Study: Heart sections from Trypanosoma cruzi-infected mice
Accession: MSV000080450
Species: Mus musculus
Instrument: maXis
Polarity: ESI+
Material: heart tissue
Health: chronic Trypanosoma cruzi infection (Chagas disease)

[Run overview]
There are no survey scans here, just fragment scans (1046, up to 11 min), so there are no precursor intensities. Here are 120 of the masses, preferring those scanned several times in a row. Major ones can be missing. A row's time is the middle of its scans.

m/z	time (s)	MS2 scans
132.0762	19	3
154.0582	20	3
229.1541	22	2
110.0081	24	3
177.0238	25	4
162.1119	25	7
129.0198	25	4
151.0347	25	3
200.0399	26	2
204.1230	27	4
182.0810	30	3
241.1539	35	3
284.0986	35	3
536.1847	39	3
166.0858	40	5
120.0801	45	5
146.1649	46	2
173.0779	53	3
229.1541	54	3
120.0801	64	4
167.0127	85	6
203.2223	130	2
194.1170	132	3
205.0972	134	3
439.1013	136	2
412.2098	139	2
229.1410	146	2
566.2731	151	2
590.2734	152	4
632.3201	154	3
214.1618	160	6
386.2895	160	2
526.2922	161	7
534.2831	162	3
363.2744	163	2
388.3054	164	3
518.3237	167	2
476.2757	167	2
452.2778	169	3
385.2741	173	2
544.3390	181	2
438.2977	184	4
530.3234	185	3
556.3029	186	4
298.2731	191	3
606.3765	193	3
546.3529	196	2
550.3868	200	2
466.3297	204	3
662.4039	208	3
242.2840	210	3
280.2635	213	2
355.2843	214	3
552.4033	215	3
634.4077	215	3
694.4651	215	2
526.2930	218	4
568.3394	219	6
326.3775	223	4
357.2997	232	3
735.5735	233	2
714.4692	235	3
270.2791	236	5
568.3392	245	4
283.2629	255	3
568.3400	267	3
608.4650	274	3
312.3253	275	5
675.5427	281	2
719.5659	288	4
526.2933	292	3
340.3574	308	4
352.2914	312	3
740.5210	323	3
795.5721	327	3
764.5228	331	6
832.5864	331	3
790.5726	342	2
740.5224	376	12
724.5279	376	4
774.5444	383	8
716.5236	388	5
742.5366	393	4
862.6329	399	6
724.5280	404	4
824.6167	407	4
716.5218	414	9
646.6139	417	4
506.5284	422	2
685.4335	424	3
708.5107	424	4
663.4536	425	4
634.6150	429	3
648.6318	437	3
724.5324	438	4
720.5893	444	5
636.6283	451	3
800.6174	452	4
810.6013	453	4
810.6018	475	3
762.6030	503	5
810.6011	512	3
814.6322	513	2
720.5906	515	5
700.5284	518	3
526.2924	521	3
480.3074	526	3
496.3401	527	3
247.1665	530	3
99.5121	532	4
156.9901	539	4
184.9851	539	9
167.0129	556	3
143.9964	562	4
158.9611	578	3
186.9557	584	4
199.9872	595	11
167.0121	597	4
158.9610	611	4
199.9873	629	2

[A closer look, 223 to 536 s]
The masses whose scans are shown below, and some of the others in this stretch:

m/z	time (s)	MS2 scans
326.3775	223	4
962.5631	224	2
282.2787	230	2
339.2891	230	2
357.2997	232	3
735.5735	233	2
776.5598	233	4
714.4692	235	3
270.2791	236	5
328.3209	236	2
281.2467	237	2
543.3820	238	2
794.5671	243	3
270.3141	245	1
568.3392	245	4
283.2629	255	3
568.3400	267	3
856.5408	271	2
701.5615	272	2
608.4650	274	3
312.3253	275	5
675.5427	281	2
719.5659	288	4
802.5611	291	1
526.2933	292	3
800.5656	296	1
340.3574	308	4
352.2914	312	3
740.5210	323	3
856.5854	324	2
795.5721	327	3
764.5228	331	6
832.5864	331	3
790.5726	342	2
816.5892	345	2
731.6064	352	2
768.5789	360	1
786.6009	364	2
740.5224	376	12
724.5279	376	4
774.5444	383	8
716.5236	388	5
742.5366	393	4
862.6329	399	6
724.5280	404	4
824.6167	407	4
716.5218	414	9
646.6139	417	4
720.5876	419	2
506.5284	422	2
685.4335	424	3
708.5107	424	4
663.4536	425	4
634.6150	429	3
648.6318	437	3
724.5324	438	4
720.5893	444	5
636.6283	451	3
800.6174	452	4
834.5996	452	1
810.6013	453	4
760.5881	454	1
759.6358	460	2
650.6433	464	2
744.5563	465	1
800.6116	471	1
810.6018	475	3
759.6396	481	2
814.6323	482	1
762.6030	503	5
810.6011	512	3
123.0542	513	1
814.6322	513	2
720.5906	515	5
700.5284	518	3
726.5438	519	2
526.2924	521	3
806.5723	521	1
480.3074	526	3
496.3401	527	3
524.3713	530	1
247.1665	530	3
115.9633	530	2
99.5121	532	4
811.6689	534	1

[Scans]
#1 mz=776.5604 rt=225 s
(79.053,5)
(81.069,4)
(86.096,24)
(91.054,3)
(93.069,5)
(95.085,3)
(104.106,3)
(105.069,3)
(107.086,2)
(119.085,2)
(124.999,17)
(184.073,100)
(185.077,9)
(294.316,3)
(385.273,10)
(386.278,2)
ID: Ion formula C45H79NO7P+; adduct and structure open. Likely class: Glycerophospholipids.
Peak assignments: 385.273 = C25H37O3+; 93.069 = C7H9+; 86.096 = C5H12N+; 79.053 = C6H7+

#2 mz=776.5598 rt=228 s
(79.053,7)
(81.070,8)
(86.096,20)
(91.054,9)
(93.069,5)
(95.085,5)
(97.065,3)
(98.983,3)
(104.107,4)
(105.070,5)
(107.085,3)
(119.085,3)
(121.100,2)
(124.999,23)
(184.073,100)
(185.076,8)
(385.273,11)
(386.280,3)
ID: Ion formula C45H79NO7P+; adduct and structure open. Likely class: Glycerophospholipids.
Peak assignments: 385.273 = C25H37O3+; 105.070 = C8H9+; 104.107 = C5H14NO+; 95.085 = C7H11+; 93.069 = C7H9+; 91.054 = C7H7+; 86.096 = C5H12N+; 81.070 = C6H9+; 79.053 = C6H7+

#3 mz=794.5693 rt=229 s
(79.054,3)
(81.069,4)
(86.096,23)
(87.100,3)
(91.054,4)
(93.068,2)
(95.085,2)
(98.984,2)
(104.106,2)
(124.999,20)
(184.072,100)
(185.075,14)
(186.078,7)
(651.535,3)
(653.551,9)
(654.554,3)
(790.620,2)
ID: Ion formula C45H81NO8P+; adduct and structure open. Likely class: Glycerophospholipids.
Peak assignments: 653.551 = C43H73O4+ (loss of C2H8NO4P); 91.054 = C7H7+; 86.096 = C5H12N+; 81.069 = C6H9+

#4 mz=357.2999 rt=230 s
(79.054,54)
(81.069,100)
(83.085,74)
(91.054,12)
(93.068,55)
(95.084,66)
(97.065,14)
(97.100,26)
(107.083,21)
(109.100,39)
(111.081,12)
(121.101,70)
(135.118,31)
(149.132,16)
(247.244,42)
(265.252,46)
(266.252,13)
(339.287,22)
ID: [M+H]+ of C21H40O4. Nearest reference: MG 18:1; the fit is partial. The chain is known only by its carbons and double bonds.
Peak assignments: 339.287 = C21H39O3+ (loss of H2O); 265.252 = C18H33O+ (loss of C3H8O3); 149.132 = C11H17+; 121.101 = C9H13+; 111.081 = C7H11O+; 109.100 = C8H13+; 97.100 = C7H13+; 97.065 = C6H9O+; 95.084 = C7H11+; 93.068 = C7H9+; 83.085 = C6H11+; 81.069 = C6H9+; 79.054 = C6H7+

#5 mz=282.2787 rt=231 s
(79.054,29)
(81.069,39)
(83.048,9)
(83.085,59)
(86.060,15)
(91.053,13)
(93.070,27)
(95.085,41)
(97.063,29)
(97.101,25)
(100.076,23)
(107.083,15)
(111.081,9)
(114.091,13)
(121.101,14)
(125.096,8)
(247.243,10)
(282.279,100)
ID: Level 3: C18H35NO | [M+H]+ | FA 18:1 amide or isomer. The chain is known only by its carbons and double bonds.
Peak assignments: 282.279 = precursor; 247.243 = C18H31+ (loss of H2O + NH3); 125.096 = C8H13O+ (loss of C10H23N); 121.101 = C9H13+; 114.091 = C6H12NO+ (loss of C12H24); 100.076 = C5H10NO+ (loss of C13H26); 97.101 = C7H13+ (loss of C11H23NO); 95.085 = C7H11+ (loss of C11H25NO); 93.070 = C7H9+; 86.060 = C4H8NO+ (loss of C14H28); 83.085 = C6H11+ (loss of C12H25NO); 81.069 = C6H9+; 79.054 = C6H7+

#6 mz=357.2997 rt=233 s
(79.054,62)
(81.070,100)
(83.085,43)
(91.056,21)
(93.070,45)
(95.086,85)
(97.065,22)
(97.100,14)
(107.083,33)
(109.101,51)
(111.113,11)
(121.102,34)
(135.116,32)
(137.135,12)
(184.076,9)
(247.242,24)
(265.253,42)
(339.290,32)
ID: Level 3: C21H40O4 | [M+H]+ | MG 18:1 or isomer. The chain is known only by its carbons and double bonds. Compound class: monoacylglycerol.
Peak assignments: 339.290 = C21H39O3+ (loss of H2O); 265.253 = C18H33O+ (loss of C3H8O3); 247.242 = C18H31+; 135.116 = C10H15+; 109.101 = C8H13+; 97.100 = C7H13+; 97.065 = C6H9O+; 95.086 = C7H11+; 93.070 = C7H9+; 83.085 = C6H11+; 81.070 = C6H9+; 79.054 = C6H7+

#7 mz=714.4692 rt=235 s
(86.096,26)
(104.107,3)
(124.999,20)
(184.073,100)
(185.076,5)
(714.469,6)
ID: Ion formula C38H69NO9P+; adduct and structure open. Likely class: Glycerophospholipids.
Peak assignments: 714.469 = precursor; 86.096 = C5H12N+

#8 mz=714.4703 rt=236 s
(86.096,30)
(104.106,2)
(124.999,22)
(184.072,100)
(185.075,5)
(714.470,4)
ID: Ion formula C38H69NO9P+; adduct and structure open. Likely class: Glycerophospholipids.
Peak assignments: 714.470 = precursor; 86.096 = C5H12N+

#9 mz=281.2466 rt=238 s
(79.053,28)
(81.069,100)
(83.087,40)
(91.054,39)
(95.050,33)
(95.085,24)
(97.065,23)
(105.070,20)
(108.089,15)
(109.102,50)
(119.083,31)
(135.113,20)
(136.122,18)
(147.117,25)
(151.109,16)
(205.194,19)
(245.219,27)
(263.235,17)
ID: Ion formula C18H33O2+; adduct and structure open.
Peak assignments: 263.235 = C18H31O+ (loss of H2O); 205.194 = C15H25+ (loss of C3H8O2); 147.117 = C11H15+; 105.070 = C8H9+; 97.065 = C6H9O+ (loss of C12H24O); 95.085 = C7H11+ (loss of C11H22O2); 95.050 = C6H7O+ (loss of C12H26O); 91.054 = C7H7+; 81.069 = C6H9+; 79.053 = C6H7+

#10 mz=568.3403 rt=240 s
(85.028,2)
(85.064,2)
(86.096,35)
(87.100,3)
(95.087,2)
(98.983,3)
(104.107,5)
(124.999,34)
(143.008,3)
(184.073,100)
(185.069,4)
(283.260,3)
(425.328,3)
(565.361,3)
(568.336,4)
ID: Level 3: LPC 22:6 | C30H50NO7P | [M+H]+. Double-bond position and branching are not determined.
Peak assignments: 568.336 = precursor; 104.107 = C5H14NO+; 86.096 = C5H12N+

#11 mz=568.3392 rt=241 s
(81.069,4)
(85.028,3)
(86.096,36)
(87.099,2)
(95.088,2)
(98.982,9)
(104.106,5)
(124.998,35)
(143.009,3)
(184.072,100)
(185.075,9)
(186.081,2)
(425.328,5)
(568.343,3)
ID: lysophosphatidylcholine; LPC 22:6; C30H50NO7P; [M+H]+. The chain is known only by its carbons and double bonds.
Peak assignments: 568.343 = precursor; 104.106 = C5H14NO+; 86.096 = C5H12N+

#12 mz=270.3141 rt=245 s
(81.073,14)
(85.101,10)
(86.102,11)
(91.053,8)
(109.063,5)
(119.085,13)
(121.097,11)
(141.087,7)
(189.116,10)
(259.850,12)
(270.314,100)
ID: Tentative composition C18H40N+. A better scan would help confirm this.

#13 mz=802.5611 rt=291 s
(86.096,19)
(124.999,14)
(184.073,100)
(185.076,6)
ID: Tentative composition C43H81NO10P+.
Peak assignments: 86.096 = C5H12N+

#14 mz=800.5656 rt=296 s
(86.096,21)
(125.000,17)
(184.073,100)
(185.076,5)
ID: Tentatively the lipid PC 36:4;O (C44H80NO9P, [M+H]+). The selected precursor is its M+2 isotope peak.

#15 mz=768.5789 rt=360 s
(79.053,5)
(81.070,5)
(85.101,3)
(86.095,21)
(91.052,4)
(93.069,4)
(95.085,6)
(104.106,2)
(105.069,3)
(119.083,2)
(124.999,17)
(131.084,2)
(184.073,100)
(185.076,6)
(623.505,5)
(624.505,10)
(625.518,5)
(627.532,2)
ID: Tentative composition C44H81NO7P+. The selected precursor is its M+2 isotope peak.

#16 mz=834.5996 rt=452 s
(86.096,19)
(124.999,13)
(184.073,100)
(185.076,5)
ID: Fragments are those of a phosphatidylcholine. Mass fits PC 40:6, C48H84NO8P, as [M+H]+.
Peak assignments: 86.096 = C5H12N+

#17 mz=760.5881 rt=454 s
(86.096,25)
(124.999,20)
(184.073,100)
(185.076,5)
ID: Fragments are those of a phosphatidylcholine. Mass fits PC 34:1, C42H82NO8P, as [M+H]+.
Peak assignments: 86.096 = C5H12N+

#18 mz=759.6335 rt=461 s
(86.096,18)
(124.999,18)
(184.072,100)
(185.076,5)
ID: Fragments are those of a sphingomyelin. Mass fits SM 38:1;O2, C43H87N2O6P, as [M+H]+. Only the total of carbons and double bonds is known.
Peak assignments: 86.096 = C5H12N+

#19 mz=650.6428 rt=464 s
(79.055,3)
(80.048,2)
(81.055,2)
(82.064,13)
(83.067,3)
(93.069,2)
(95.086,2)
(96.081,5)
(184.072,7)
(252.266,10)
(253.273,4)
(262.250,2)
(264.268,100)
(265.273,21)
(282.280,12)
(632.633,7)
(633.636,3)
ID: Lipid: Cer 18:1;O2/24:0 (C42H83NO3, [M+H]+). Double-bond positions are not determined.
Peak assignments: 632.633 = C42H82NO2+ (loss of H2O); 282.280 = C18H36NO+; 264.268 = C18H34N+; 252.266 = C17H34N+; 96.081 = C6H10N+; 82.064 = C5H8N+

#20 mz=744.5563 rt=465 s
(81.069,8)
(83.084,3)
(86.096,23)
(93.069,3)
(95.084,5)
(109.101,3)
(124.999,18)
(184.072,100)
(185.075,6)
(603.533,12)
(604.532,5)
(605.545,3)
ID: Formula only (level 4): ion C41H79NO8P+; adduct uncertain.
Peak assignments: 603.533 = C39H71O4+ (loss of C2H8NO4P); 95.084 = C7H11+; 86.096 = C5H12N+; 81.069 = C6H9+

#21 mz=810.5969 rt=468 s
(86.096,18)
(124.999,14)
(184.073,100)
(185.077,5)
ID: [M+H]+ of PC 38:4, C46H84NO8P (rule-based lipid annotation).
Peak assignments: 86.096 = C5H12N+

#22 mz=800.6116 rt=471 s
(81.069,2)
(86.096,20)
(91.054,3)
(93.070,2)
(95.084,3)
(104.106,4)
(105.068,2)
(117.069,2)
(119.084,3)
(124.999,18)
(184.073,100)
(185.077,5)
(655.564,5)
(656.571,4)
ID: Ion formula C45H87NO8P+; adduct and structure open. Likely class: Glycerophospholipids.
Peak assignments: 656.571 = C39H79NO4P+ (loss of C6H8O4); 655.564 = C43H75O4+; 104.106 = C5H14NO+; 86.096 = C5H12N+

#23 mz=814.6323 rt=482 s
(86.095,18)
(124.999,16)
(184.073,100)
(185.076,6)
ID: phosphatidylcholine; PC 38:2; C46H88NO8P; [M+H]+. Only the total of carbons and double bonds is known.
Peak assignments: 86.095 = C5H12N+

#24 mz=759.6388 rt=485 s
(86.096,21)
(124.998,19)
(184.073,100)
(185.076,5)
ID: sphingomyelin; SM 38:1;O2; C43H87N2O6P; [M+H]+. Sum composition; the individual chains are not resolved.
Peak assignments: 86.096 = C5H12N+

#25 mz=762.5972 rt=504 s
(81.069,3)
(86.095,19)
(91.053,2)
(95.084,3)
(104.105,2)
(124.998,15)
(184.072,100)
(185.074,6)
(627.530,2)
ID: Lipid: PC 34:0 (C42H84NO8P, [M+H]+). Only the total of carbons and double bonds is known.
Peak assignments: 86.095 = C5H12N+

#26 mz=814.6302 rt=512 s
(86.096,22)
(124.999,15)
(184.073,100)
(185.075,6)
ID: Level 3: PC 38:2 | C46H88NO8P | [M+H]+. Only the total of carbons and double bonds is known.
Peak assignments: 86.096 = C5H12N+

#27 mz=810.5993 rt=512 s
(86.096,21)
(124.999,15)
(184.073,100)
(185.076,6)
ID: Fragments are those of a phosphatidylcholine. Mass fits PC 38:4, C46H84NO8P, as [M+H]+.
Peak assignments: 86.096 = C5H12N+

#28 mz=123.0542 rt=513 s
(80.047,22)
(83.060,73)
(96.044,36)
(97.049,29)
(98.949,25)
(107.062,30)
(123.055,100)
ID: Likely formula C6H6N2O ([M+H]+, ion C6H7N2O+).
Ranked candidates for C6H6N2O [M+H]+: Nicotinamide, NC(=O)c1cccnc1: 25%; Isonicotinamide, NC(=O)c1ccncc1: 17%; 2-amino-4-iminocyclohexa-2,5-dien-1-one, N=C1C=CC(=O)C(N)=C1: 6%; 5H-imidazo[2,1-b][1,3]oxazine, C1=COc2nccn2C1: 5%; not listed: 47%
Peak assignments: 123.055 = precursor; 96.044 = C5H6NO+ (loss of HCN); 80.047 = C5H6N+ (loss of HNCO)

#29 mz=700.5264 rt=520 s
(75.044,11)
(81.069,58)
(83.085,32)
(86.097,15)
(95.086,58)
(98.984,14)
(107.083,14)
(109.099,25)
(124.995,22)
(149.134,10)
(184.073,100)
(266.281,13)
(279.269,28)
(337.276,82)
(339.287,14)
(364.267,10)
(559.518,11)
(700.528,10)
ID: Tentative composition C39H75NO7P+.
Peak assignments: 700.528 = precursor; 559.518 = C34H72O3P+ (loss of C5H3NO4); 339.287 = C21H39O3+; 279.269 = C19H35O+; 266.281 = C18H36N+; 109.099 = C8H13+; 98.984 = H4O4P+; 95.086 = C7H11+; 86.097 = C5H12N+; 83.085 = C6H11+; 81.069 = C6H9+; 75.044 = C3H7O2+

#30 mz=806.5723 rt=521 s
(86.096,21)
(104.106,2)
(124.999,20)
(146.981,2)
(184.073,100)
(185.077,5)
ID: Lipid PC 38:6 (C46H80NO8P, [M+H]+); chains and positions are not fixed.
Peak assignments: 86.096 = C5H12N+

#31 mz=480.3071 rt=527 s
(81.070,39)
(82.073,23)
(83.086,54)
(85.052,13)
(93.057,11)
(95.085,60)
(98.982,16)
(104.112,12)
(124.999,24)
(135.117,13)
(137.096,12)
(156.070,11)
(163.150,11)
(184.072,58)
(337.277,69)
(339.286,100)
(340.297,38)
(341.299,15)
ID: Ion formula C23H47NO7P+; adduct and structure open.
Peak assignments: 339.286 = C21H39O3+ (loss of C2H8NO4P); 137.096 = C9H13O+; 135.117 = C10H15+; 95.085 = C7H11+; 83.086 = C6H11+; 81.070 = C6H9+

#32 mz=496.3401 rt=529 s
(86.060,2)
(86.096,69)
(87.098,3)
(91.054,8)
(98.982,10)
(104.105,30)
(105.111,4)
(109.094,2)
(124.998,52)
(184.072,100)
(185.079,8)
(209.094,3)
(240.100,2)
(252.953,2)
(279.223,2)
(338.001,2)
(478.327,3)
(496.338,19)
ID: [M+H]+ of LPC 16:0, C24H50NO7P (rule-based lipid annotation). The spectrum gives chain length, not branching or attachment site.
Peak assignments: 496.338 = precursor; 104.105 = C5H14NO+; 98.982 = H4O4P+; 91.054 = C7H7+; 86.096 = C5H12N+

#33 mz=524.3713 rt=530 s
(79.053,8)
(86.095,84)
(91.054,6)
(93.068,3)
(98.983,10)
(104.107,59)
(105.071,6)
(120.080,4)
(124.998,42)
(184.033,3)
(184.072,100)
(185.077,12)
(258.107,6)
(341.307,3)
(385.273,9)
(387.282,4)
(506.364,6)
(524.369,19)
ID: Lipid: LPC 18:0 (C26H54NO7P, [M+H]+). The spectrum gives chain length, not branching or attachment site.
Peak assignments: 524.369 = precursor; 258.107 = C8H21NO6P+; 105.071 = C8H9+; 104.107 = C5H14NO+; 98.983 = H4O4P+; 91.054 = C7H7+; 86.095 = C5H12N+; 79.053 = C6H7+

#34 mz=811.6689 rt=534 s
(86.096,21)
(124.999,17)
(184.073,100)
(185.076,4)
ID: sphingomyelin; SM 42:3;O2; C47H91N2O6P; [M+H]+.
Peak assignments: 86.096 = C5H12N+

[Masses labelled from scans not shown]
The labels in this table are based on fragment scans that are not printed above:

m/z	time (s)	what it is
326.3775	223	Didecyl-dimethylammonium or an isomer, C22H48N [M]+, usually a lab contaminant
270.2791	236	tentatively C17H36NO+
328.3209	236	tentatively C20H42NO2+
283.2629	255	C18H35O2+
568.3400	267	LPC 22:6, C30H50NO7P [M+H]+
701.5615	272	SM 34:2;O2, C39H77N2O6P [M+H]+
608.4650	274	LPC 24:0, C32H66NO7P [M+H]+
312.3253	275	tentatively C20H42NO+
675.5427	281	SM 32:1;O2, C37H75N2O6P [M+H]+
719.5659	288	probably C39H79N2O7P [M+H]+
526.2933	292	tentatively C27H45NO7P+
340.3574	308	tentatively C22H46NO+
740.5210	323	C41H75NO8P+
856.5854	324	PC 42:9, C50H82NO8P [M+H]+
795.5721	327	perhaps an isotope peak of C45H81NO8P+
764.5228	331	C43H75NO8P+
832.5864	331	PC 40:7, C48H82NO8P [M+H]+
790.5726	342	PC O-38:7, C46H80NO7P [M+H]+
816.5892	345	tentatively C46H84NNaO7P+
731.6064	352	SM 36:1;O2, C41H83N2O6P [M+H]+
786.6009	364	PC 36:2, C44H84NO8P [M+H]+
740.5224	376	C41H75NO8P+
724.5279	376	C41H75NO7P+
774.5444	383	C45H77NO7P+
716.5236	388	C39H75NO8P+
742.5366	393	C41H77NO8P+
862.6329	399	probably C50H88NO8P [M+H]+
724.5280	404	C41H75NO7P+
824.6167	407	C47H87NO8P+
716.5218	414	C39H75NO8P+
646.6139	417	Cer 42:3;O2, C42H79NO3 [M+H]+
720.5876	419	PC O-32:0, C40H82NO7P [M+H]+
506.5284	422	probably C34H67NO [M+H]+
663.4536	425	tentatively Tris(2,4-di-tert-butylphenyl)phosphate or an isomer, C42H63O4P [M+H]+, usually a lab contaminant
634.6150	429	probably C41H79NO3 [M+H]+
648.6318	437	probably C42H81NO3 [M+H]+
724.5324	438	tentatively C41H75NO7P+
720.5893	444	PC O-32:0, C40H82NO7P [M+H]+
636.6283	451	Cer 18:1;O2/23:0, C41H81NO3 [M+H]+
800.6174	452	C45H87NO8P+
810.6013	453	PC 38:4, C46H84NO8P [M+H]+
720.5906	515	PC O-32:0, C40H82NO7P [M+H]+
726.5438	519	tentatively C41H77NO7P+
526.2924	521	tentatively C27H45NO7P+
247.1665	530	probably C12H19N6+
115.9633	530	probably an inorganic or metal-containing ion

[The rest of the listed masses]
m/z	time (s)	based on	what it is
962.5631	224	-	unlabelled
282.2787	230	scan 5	tentatively FA 18:1 amide or an isomer, C18H35NO [M+H]+, usually a lab contaminant
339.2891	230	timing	probably [M+H-H2O]+ of the molecule that gives 357.2997 (tentatively MG 18:1 or an isomer)
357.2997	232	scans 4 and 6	tentatively MG 18:1 or an isomer, C21H40O4 [M+H]+
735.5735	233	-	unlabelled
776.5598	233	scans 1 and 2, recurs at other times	C45H79NO7P+ (perhaps background, or a peak's tail)
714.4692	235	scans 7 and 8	C38H69NO9P+
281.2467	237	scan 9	C18H33O2+
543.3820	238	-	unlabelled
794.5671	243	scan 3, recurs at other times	C45H81NO8P+ (perhaps background, or a peak's tail)
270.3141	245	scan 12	tentatively C18H40N+
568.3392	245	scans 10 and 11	LPC 22:6, C30H50NO7P [M+H]+
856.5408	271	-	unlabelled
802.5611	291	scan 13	tentatively C43H81NO10P+
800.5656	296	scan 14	perhaps an isotope peak of C44H81NO9P+
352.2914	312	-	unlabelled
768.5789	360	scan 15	perhaps an isotope peak of C44H81NO7P+
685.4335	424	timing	probably [M+Na]+ of the molecule that gives 663.4536 (tentatively Tris(2,4-di-tert-butylphenyl)phosphate or an isomer), usually a lab contaminant
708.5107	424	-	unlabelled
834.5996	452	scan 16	PC 40:6, C48H84NO8P [M+H]+
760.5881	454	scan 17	PC 34:1, C42H82NO8P [M+H]+
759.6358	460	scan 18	SM 38:1;O2, C43H87N2O6P [M+H]+
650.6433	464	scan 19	Cer 18:1;O2/24:0, C42H83NO3 [M+H]+
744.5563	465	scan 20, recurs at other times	C41H79NO8P+ (perhaps background, or a peak's tail)
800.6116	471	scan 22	C45H87NO8P+
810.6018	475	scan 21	PC 38:4, C46H84NO8P [M+H]+
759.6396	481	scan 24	SM 38:1;O2, C43H87N2O6P [M+H]+
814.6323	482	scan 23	PC 38:2, C46H88NO8P [M+H]+
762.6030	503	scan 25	PC 34:0, C42H84NO8P [M+H]+
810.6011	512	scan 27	PC 38:4, C46H84NO8P [M+H]+
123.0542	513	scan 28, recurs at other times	probably C6H6N2O [M+H]+ (perhaps background, or a peak's tail)
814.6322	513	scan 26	PC 38:2, C46H88NO8P [M+H]+
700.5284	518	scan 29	tentatively C39H75NO7P+
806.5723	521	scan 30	PC 38:6, C46H80NO8P [M+H]+
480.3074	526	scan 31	C23H47NO7P+
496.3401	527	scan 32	LPC 16:0, C24H50NO7P [M+H]+
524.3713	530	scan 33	LPC 18:0, C26H54NO7P [M+H]+
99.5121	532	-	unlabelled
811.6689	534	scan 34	SM 42:3;O2, C47H91N2O6P [M+H]+

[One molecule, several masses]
- At 232 s, 2 masses probably come from one molecule, tentatively MG 18:1 or an isomer (C21H40O4): 357.2997 [M+H]+ and 339.2891 [M+H-H2O]+.
- At 425 s, 2 masses probably come from one molecule, tentatively Tris(2,4-di-tert-butylphenyl)phosphate or an isomer (C42H63O4P), usually a lab contaminant: 663.4536 [M+H]+ and 685.4335 [M+Na]+.